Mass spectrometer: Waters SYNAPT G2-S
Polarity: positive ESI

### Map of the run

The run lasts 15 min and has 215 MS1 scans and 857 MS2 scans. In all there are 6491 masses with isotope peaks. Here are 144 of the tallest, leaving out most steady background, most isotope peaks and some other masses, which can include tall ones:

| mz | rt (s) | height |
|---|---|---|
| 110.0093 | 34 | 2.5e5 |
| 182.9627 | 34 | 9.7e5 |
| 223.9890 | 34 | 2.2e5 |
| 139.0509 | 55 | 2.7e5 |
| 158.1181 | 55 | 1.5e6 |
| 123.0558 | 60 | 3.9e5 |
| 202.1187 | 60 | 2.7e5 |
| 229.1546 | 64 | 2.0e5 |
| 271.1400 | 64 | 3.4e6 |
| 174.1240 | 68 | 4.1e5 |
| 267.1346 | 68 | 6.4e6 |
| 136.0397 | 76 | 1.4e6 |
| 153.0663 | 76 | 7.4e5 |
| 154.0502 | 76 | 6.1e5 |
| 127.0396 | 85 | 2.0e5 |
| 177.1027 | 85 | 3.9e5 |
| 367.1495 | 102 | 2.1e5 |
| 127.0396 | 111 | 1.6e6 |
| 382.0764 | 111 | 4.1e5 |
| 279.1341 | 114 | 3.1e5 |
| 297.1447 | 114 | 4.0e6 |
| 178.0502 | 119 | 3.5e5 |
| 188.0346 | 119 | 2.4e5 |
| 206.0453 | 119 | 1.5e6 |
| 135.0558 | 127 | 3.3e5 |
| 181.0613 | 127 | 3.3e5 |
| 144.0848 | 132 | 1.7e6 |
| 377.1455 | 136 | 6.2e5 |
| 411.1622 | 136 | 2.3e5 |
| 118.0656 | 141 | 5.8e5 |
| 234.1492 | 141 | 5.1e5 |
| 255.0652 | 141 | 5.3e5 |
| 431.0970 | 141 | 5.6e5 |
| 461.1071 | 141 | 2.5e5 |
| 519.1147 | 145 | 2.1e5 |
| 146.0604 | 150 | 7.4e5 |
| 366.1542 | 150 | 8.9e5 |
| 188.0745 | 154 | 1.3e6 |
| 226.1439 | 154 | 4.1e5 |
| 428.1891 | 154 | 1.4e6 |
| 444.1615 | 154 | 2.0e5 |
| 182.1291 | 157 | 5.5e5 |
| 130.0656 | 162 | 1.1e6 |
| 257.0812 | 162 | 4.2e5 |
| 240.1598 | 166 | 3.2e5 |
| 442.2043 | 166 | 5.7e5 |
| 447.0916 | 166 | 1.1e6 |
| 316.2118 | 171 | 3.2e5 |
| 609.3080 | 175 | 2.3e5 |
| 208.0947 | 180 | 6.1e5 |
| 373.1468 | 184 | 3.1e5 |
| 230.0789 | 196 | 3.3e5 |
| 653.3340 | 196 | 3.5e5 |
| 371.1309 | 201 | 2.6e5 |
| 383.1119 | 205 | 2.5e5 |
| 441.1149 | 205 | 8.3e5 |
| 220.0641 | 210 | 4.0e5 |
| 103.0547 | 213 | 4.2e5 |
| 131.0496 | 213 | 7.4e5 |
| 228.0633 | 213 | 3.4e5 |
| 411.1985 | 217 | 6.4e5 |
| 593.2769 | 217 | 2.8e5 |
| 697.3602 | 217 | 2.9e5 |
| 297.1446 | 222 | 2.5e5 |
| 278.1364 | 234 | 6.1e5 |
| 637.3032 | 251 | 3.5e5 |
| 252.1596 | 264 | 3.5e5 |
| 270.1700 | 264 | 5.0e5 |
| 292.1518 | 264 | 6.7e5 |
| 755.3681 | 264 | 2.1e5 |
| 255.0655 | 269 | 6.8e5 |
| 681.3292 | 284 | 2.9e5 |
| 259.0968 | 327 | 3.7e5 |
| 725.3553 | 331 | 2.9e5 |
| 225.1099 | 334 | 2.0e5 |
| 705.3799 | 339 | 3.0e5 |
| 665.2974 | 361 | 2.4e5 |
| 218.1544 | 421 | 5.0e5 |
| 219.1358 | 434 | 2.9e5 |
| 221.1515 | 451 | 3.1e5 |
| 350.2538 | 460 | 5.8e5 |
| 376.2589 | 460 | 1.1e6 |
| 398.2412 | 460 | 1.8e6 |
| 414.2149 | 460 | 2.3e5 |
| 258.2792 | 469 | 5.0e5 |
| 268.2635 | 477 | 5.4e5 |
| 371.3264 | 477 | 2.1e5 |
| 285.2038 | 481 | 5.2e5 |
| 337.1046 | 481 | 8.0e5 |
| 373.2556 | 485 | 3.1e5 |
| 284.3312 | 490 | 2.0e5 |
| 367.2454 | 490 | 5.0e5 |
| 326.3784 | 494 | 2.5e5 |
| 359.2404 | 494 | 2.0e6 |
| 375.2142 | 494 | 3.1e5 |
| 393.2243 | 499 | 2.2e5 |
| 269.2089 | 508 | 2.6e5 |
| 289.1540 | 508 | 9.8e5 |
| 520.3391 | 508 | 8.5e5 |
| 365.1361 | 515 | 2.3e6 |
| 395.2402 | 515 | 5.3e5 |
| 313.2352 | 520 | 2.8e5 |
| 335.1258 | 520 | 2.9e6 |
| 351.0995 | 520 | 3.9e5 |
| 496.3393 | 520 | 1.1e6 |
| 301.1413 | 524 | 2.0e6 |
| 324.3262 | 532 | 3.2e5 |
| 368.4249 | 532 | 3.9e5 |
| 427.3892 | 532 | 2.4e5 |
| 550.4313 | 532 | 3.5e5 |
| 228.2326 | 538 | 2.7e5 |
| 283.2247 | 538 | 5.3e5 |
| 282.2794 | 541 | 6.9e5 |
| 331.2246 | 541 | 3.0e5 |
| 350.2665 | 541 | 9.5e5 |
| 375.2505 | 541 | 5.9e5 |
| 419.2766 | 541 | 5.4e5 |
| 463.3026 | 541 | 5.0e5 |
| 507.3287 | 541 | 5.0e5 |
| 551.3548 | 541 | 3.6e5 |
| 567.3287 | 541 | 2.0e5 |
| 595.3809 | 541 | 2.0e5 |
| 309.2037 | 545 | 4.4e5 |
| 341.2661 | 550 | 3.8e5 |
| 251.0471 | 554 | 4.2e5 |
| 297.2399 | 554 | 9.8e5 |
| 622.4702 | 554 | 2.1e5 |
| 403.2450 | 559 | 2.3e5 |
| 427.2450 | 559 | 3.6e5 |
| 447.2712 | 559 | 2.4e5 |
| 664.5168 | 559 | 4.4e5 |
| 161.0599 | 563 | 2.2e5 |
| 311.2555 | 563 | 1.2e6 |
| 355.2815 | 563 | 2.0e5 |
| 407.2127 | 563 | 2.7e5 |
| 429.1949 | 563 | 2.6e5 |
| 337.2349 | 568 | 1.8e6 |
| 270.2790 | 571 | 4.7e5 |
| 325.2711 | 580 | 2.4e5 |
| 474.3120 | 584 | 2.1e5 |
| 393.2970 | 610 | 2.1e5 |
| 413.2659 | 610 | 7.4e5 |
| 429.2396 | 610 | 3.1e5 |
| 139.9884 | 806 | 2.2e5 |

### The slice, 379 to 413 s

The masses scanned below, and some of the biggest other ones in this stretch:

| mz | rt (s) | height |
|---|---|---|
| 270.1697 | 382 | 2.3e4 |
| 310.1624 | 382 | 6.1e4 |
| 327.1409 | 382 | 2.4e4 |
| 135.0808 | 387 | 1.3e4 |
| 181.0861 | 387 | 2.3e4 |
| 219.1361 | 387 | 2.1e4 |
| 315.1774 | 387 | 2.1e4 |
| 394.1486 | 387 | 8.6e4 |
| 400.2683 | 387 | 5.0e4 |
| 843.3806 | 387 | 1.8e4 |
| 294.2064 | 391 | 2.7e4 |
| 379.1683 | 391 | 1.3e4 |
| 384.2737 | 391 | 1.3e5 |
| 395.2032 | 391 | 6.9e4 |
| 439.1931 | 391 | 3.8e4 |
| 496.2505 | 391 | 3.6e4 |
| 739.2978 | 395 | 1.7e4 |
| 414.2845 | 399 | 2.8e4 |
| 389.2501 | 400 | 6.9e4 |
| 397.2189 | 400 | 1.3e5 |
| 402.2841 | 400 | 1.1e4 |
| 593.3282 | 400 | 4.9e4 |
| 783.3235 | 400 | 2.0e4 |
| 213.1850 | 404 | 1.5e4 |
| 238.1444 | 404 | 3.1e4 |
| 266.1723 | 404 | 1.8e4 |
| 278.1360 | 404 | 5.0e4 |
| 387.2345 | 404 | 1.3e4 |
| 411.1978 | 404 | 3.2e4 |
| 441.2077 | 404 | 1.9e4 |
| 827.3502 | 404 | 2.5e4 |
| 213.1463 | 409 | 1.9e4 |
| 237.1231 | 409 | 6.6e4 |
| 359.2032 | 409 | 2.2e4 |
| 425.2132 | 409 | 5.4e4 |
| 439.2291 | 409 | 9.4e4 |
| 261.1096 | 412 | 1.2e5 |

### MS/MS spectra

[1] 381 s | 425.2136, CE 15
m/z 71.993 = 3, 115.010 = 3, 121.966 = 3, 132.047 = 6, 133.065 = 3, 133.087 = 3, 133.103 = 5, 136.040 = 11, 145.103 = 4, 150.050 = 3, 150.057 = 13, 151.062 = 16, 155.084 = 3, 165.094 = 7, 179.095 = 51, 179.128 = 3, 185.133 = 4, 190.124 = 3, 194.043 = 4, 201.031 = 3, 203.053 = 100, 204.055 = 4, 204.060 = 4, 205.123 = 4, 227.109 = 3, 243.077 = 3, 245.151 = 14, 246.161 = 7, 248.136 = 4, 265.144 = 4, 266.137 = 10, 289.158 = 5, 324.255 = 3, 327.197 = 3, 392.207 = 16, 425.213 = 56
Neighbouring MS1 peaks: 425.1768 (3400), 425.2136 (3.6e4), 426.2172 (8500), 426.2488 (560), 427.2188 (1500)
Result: Mass differences fit C6H12O6 to 245.151. Small ions: 133.103 C10H13+.

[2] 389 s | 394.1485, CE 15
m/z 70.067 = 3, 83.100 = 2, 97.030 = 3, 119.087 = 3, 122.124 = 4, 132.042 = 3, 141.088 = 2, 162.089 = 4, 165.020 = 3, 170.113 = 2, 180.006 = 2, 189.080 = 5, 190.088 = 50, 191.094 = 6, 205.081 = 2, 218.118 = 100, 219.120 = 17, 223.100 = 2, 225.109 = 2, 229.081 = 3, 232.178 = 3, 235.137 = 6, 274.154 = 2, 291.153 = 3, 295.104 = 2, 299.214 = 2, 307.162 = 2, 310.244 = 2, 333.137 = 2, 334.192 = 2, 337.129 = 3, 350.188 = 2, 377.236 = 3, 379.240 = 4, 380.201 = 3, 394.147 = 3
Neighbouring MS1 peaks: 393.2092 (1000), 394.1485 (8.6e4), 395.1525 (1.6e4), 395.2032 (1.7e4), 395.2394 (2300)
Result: C19H24NO8+; most likely C19H23NO8 as [M+H]+. No structure assigned. This scan alone may not settle the call. (p = 0.81).
Peak assignments: m/z 190.088 C11H12NO2+; m/z 218.118 C13H16NO2+

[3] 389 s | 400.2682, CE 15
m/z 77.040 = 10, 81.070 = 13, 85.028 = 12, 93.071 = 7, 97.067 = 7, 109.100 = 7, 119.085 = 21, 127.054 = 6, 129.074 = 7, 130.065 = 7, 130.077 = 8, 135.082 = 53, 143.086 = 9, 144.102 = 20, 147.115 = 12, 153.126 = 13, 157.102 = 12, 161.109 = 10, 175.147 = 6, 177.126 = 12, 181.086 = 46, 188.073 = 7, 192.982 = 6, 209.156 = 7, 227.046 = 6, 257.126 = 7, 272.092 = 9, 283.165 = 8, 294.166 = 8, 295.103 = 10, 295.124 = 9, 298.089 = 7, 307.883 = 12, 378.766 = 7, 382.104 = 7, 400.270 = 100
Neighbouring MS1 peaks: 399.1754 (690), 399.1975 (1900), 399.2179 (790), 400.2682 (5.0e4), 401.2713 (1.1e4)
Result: Small ions: 157.102 C12H13+, 143.086 C11H11+, 97.067 C6H9O+, 93.071 C7H9+, 77.040 C6H5+.

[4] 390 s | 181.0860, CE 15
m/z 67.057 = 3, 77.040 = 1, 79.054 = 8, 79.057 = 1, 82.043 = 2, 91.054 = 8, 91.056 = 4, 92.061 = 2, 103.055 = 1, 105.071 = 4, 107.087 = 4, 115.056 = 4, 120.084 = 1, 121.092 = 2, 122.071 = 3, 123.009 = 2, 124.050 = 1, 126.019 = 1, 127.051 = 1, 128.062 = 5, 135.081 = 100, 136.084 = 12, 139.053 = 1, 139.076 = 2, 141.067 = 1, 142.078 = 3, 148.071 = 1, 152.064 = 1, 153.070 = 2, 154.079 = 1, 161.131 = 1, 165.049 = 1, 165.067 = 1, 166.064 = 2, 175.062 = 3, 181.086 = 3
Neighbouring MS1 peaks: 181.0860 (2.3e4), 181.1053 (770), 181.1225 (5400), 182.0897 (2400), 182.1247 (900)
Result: C10H13O3+; most likely C10H12O3 as [M+H]+. No structure assigned. (p = 0.96).
Peak assignments: m/z 79.054 C6H7+; m/z 91.054 C7H7+; m/z 105.071 C8H9+; m/z 115.056 C9H7+; m/z 135.081 C9H11O+; m/z 181.086 C10H13O3+ precursor

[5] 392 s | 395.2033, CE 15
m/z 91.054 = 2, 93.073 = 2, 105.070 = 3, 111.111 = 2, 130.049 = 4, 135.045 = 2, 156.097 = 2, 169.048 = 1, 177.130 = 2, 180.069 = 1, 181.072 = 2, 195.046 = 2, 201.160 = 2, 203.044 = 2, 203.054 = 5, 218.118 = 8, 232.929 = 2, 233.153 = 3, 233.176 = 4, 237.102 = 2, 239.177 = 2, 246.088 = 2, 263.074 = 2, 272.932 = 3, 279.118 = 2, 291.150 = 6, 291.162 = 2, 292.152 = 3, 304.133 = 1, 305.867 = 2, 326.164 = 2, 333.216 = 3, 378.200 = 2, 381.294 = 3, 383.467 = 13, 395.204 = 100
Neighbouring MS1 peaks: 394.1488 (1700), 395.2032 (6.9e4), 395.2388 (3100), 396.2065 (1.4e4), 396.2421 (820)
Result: Mass differences fit C6H10O5 to 233.153.

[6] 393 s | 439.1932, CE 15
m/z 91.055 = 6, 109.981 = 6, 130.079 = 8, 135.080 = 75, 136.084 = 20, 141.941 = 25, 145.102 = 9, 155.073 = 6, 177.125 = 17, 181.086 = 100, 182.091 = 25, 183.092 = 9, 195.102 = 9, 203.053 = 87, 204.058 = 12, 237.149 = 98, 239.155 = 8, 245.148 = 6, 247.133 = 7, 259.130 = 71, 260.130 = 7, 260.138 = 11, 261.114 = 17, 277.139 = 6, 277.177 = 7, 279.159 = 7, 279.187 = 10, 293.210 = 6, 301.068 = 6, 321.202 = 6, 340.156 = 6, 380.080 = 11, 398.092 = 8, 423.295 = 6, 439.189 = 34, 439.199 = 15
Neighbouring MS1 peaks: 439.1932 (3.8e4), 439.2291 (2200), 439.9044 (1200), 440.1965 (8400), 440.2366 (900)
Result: Best ion formula, uncertain: C20H32NaO9+. (p = 0.68).
Peak assignments: m/z 91.055 C7H7+; m/z 135.080 C9H11O+; m/z 145.102 C11H13+; m/z 177.125 C10H18NaO+; m/z 195.102 C11H15O3+; m/z 203.053 C6H12NaO6+; m/z 259.130 C14H20NaO3+; m/z 277.177 C15H26NaO3+; m/z 293.210 C16H30NaO3+; m/z 321.202 C17H30NaO4+; m/z 439.199 C20H32NaO9+ precursor

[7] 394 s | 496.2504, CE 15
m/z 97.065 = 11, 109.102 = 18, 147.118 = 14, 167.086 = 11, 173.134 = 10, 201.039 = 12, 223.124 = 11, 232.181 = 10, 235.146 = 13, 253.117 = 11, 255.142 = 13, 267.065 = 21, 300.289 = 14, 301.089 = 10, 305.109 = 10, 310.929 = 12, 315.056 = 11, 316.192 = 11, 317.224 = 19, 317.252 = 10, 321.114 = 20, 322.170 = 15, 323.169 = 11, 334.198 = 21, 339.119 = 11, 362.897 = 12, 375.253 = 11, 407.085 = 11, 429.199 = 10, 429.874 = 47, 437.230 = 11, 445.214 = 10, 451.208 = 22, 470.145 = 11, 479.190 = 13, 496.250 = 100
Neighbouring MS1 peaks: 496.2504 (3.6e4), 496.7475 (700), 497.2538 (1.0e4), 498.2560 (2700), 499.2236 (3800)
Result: Mass differences fit C6H10O5 to 334.198. Small ions: 147.118 C11H15+, 109.102 C8H13+.

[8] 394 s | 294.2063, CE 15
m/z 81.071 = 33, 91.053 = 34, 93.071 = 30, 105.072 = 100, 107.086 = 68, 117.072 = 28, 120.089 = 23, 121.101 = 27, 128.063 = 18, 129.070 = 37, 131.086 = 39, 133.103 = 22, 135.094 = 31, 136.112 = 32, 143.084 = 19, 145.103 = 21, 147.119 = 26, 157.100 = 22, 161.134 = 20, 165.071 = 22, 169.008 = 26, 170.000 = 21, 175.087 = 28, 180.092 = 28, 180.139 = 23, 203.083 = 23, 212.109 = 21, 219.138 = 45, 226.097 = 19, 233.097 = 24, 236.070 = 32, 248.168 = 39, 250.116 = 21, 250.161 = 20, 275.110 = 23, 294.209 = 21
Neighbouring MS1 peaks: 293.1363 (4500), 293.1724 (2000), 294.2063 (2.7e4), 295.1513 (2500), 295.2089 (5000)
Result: Best ion formula, uncertain: C17H28NO3+. (p = 0.83).
Peak assignments: m/z 81.071 C6H9+; m/z 91.053 C7H7+; m/z 93.071 C7H9+; m/z 105.072 C8H9+; m/z 107.086 C8H11+; m/z 121.101 C9H13+; m/z 129.070 C10H9+; m/z 131.086 C10H11+; m/z 133.103 C10H13+; m/z 136.112 C9H14N+; m/z 145.103 C11H13+; m/z 157.100 C12H13+; m/z 161.134 C12H17+; m/z 180.139 C11H18NO+; m/z 219.138 C14H19O2+; m/z 248.168 C15H22NO2+; m/z 294.209 C17H28NO3+ precursor

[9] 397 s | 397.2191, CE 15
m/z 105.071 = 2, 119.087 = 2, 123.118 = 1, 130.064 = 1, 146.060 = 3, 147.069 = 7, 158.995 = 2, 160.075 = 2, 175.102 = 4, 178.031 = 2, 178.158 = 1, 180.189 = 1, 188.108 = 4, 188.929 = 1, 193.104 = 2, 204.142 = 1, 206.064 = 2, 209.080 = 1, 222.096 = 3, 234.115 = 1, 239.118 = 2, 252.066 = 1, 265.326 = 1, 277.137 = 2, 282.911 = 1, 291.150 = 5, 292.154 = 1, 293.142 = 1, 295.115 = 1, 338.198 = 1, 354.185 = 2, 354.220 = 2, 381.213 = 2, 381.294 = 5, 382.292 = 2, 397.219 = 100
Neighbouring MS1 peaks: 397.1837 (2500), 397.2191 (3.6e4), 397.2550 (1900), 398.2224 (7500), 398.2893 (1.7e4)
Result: Small ions: 123.118 C9H15+, 119.087 C9H11+, 105.071 C8H9+.

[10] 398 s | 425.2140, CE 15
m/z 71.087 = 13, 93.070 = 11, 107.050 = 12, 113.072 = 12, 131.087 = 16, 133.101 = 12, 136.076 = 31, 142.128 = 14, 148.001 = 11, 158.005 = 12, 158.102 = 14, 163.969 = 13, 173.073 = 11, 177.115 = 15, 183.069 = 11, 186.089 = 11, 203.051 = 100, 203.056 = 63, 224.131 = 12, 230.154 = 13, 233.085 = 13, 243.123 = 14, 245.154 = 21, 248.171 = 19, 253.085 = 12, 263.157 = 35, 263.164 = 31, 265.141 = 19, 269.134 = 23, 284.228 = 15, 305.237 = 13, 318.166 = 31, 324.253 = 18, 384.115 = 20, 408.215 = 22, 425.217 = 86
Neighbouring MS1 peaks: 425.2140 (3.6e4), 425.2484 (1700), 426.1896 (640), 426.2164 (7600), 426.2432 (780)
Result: Mass differences fit C6H10O5 to 263.164, C6H12O6 to 245.154. Small ions: 131.087 C10H11+, 113.072 C5H9N2O+, 93.070 C7H9+, 71.087 C5H11+.

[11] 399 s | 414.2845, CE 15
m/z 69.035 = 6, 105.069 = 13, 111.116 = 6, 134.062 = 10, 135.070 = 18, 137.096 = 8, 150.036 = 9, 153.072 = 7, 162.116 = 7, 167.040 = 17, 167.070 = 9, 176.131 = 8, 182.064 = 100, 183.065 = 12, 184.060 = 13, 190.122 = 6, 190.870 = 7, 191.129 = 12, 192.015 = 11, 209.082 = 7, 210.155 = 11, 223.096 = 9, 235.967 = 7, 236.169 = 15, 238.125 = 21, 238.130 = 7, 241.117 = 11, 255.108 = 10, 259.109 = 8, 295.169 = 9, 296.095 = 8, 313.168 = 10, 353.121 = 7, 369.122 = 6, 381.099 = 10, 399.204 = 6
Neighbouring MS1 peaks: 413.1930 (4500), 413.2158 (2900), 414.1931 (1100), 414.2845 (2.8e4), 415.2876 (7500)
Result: Small ions: 111.116 C8H15+, 69.035 C4H5O+.

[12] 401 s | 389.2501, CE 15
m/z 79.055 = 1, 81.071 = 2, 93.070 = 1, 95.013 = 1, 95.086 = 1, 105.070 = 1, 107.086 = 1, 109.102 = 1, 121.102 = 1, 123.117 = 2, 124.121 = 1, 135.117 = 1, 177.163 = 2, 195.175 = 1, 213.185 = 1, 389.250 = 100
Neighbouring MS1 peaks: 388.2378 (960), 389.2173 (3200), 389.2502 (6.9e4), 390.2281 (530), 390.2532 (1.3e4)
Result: Tentative formulas, best first: C27H33O2+, score 0.31; C20H37O7+, score 0.15. Small ions: 121.102 C9H13+, 109.102 C8H13+, 107.086 C8H11+, 105.070 C8H9+, 81.071 C6H9+, 79.055 C6H7+.

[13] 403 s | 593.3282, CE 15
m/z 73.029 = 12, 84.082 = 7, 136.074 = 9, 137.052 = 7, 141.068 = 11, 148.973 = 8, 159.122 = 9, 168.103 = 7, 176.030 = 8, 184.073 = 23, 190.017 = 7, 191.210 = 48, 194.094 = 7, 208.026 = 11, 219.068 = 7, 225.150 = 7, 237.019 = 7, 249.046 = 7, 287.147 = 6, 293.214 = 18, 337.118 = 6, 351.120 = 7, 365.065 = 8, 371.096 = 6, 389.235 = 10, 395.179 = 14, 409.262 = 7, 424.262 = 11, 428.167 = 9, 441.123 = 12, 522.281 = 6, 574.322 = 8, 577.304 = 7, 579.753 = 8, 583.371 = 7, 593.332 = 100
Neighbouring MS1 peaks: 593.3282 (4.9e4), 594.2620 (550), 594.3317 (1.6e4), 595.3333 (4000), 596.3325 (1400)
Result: Small ions: 84.082 C5H10N+, 73.029 C3H5O2+.

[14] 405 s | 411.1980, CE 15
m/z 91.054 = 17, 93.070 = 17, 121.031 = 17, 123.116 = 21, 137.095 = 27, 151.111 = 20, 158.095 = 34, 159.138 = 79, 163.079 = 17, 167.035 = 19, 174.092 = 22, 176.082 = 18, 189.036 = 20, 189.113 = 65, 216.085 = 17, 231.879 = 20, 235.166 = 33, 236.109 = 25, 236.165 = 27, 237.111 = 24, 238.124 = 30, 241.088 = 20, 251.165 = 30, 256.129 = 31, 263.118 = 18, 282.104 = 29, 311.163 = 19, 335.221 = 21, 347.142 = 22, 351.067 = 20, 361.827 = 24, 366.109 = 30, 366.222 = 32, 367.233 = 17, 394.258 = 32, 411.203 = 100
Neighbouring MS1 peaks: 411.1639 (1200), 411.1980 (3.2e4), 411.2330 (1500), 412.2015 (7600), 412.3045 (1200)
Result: Mass differences fit C6H8O6 to 235.166. Small ions: 93.070 C7H9+.

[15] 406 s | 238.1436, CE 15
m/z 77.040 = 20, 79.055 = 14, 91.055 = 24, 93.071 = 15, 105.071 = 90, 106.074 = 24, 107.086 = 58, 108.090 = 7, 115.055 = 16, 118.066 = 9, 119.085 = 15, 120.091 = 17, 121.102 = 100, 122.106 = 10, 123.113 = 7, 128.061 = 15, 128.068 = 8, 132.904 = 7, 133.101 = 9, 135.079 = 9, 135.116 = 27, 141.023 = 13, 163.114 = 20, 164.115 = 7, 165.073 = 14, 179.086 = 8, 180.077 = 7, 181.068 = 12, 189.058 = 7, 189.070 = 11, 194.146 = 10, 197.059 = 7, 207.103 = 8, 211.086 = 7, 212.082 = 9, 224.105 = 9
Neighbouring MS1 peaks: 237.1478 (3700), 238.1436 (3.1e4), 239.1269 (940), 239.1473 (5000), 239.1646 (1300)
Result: Best ion formula, uncertain: C13H20NO3+. (p = 0.66).
Peak assignments: m/z 77.040 C6H5+; m/z 79.055 C6H7+; m/z 91.055 C7H7+; m/z 93.071 C7H9+; m/z 105.071 C8H9+; m/z 107.086 C8H11+; m/z 115.055 C9H7+; m/z 118.066 C8H8N+; m/z 119.085 C9H11+; m/z 121.102 C9H13+; m/z 133.101 C10H13+; m/z 135.116 C10H15+; m/z 163.114 C11H15O+; m/z 207.103 C12H15O3+

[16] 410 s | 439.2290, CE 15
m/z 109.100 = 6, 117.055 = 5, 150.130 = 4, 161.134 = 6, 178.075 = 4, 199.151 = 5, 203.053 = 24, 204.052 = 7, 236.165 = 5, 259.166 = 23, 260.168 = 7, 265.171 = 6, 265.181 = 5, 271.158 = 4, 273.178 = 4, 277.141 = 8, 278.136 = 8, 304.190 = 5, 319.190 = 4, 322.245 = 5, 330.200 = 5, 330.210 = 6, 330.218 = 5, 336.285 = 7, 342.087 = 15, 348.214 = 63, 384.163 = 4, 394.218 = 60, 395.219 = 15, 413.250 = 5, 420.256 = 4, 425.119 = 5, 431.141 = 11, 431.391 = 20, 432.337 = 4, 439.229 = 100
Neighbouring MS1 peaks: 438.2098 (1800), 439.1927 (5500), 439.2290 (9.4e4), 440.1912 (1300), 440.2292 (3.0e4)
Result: Mass differences fit C6H12O6 to 259.166. Small ions: 117.055 C5H9O3+.

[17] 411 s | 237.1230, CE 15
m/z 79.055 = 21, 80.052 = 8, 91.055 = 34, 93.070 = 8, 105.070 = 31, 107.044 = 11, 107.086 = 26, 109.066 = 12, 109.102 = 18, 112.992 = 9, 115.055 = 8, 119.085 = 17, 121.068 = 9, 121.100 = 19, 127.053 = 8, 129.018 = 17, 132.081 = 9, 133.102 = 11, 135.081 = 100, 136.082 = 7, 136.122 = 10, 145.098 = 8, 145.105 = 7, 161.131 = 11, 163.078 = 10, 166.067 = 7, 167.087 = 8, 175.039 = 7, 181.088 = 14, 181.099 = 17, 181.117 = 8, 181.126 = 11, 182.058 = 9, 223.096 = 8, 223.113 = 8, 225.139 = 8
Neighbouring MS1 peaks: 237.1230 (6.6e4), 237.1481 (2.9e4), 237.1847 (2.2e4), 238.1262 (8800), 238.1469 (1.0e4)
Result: Best ion formula, uncertain: C12H17N2O3+. This scan alone may not settle the call. (p = 0.83).
Ranked candidates for C12H16N2O3 [M+H]+: Hexobarbital, CN1C(=O)NC(=O)C(C)(C2=CCCCC2)C1=O, p=0.24; Cyclobarbital, CCC1(C2=CCCCC2)C(=O)NC(=O)NC1=O, p=0.09; something else, p=0.67
Peak assignments: m/z 79.055 C6H7+; m/z 91.055 C7H7+; m/z 93.070 C7H9+; m/z 105.070 C8H9+; m/z 107.044 C2H7N2O3+; m/z 107.086 C8H11+; m/z 109.066 C7H9O+; m/z 109.102 C8H13+; m/z 115.055 C9H7+; m/z 119.085 C9H11+; m/z 127.053 C10H7+; m/z 132.081 C9H10N+; m/z 133.102 C10H13+; m/z 135.081 C9H11O+; m/z 145.098 C6H13N2O2+; m/z 163.078 C10H11O2+; m/z 166.067 C12H8N+; m/z 181.088 C10H13O3+; m/z 181.099 C9H13N2O2+

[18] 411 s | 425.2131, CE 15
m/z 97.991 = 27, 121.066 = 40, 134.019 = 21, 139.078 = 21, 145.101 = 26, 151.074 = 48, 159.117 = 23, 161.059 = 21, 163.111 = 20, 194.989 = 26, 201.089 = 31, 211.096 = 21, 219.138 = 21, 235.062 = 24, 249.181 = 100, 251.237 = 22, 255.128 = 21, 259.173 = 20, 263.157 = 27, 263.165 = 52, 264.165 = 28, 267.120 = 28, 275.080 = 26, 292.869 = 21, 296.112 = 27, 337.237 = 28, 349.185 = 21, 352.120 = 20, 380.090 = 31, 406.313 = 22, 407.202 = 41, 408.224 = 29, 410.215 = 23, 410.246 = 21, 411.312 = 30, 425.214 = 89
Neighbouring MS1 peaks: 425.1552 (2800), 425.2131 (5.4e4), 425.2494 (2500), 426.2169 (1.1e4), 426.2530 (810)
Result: Mass differences fit H2O to 407.202, C6H8O6 to 249.181.

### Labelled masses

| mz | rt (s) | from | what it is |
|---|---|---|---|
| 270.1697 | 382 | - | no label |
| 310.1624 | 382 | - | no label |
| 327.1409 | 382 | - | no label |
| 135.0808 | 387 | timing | probably an in-source fragment of the molecule that gives 439.1931 (tentatively C20H32NaO9+) |
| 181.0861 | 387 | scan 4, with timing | C10H13O3+, probably an in-source fragment of the molecule that gives 439.1931 (tentatively C20H32NaO9+) |
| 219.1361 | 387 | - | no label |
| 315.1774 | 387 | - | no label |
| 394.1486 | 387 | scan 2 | probably C19H23NO8 [M+H]+ |
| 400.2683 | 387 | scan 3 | no label |
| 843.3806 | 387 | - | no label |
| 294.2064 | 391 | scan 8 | tentatively C17H28NO3+ |
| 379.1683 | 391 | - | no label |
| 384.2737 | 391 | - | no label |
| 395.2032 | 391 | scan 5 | no label |
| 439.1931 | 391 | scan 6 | tentatively C20H32NaO9+ |
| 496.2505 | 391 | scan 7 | no label |
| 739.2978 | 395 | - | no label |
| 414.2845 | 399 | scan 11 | no label |
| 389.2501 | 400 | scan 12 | no label |
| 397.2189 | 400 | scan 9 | no label |
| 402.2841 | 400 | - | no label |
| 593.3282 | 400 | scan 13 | no label |
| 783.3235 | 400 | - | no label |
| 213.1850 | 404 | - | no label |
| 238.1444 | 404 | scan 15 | tentatively C13H20NO3+ |
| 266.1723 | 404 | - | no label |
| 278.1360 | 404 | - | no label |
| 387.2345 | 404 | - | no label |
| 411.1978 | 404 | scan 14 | no label |
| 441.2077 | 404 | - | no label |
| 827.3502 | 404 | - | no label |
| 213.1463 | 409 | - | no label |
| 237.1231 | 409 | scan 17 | tentatively C12H17N2O3+ |
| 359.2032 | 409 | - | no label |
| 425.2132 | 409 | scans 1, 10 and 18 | no label |
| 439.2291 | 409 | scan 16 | no label |
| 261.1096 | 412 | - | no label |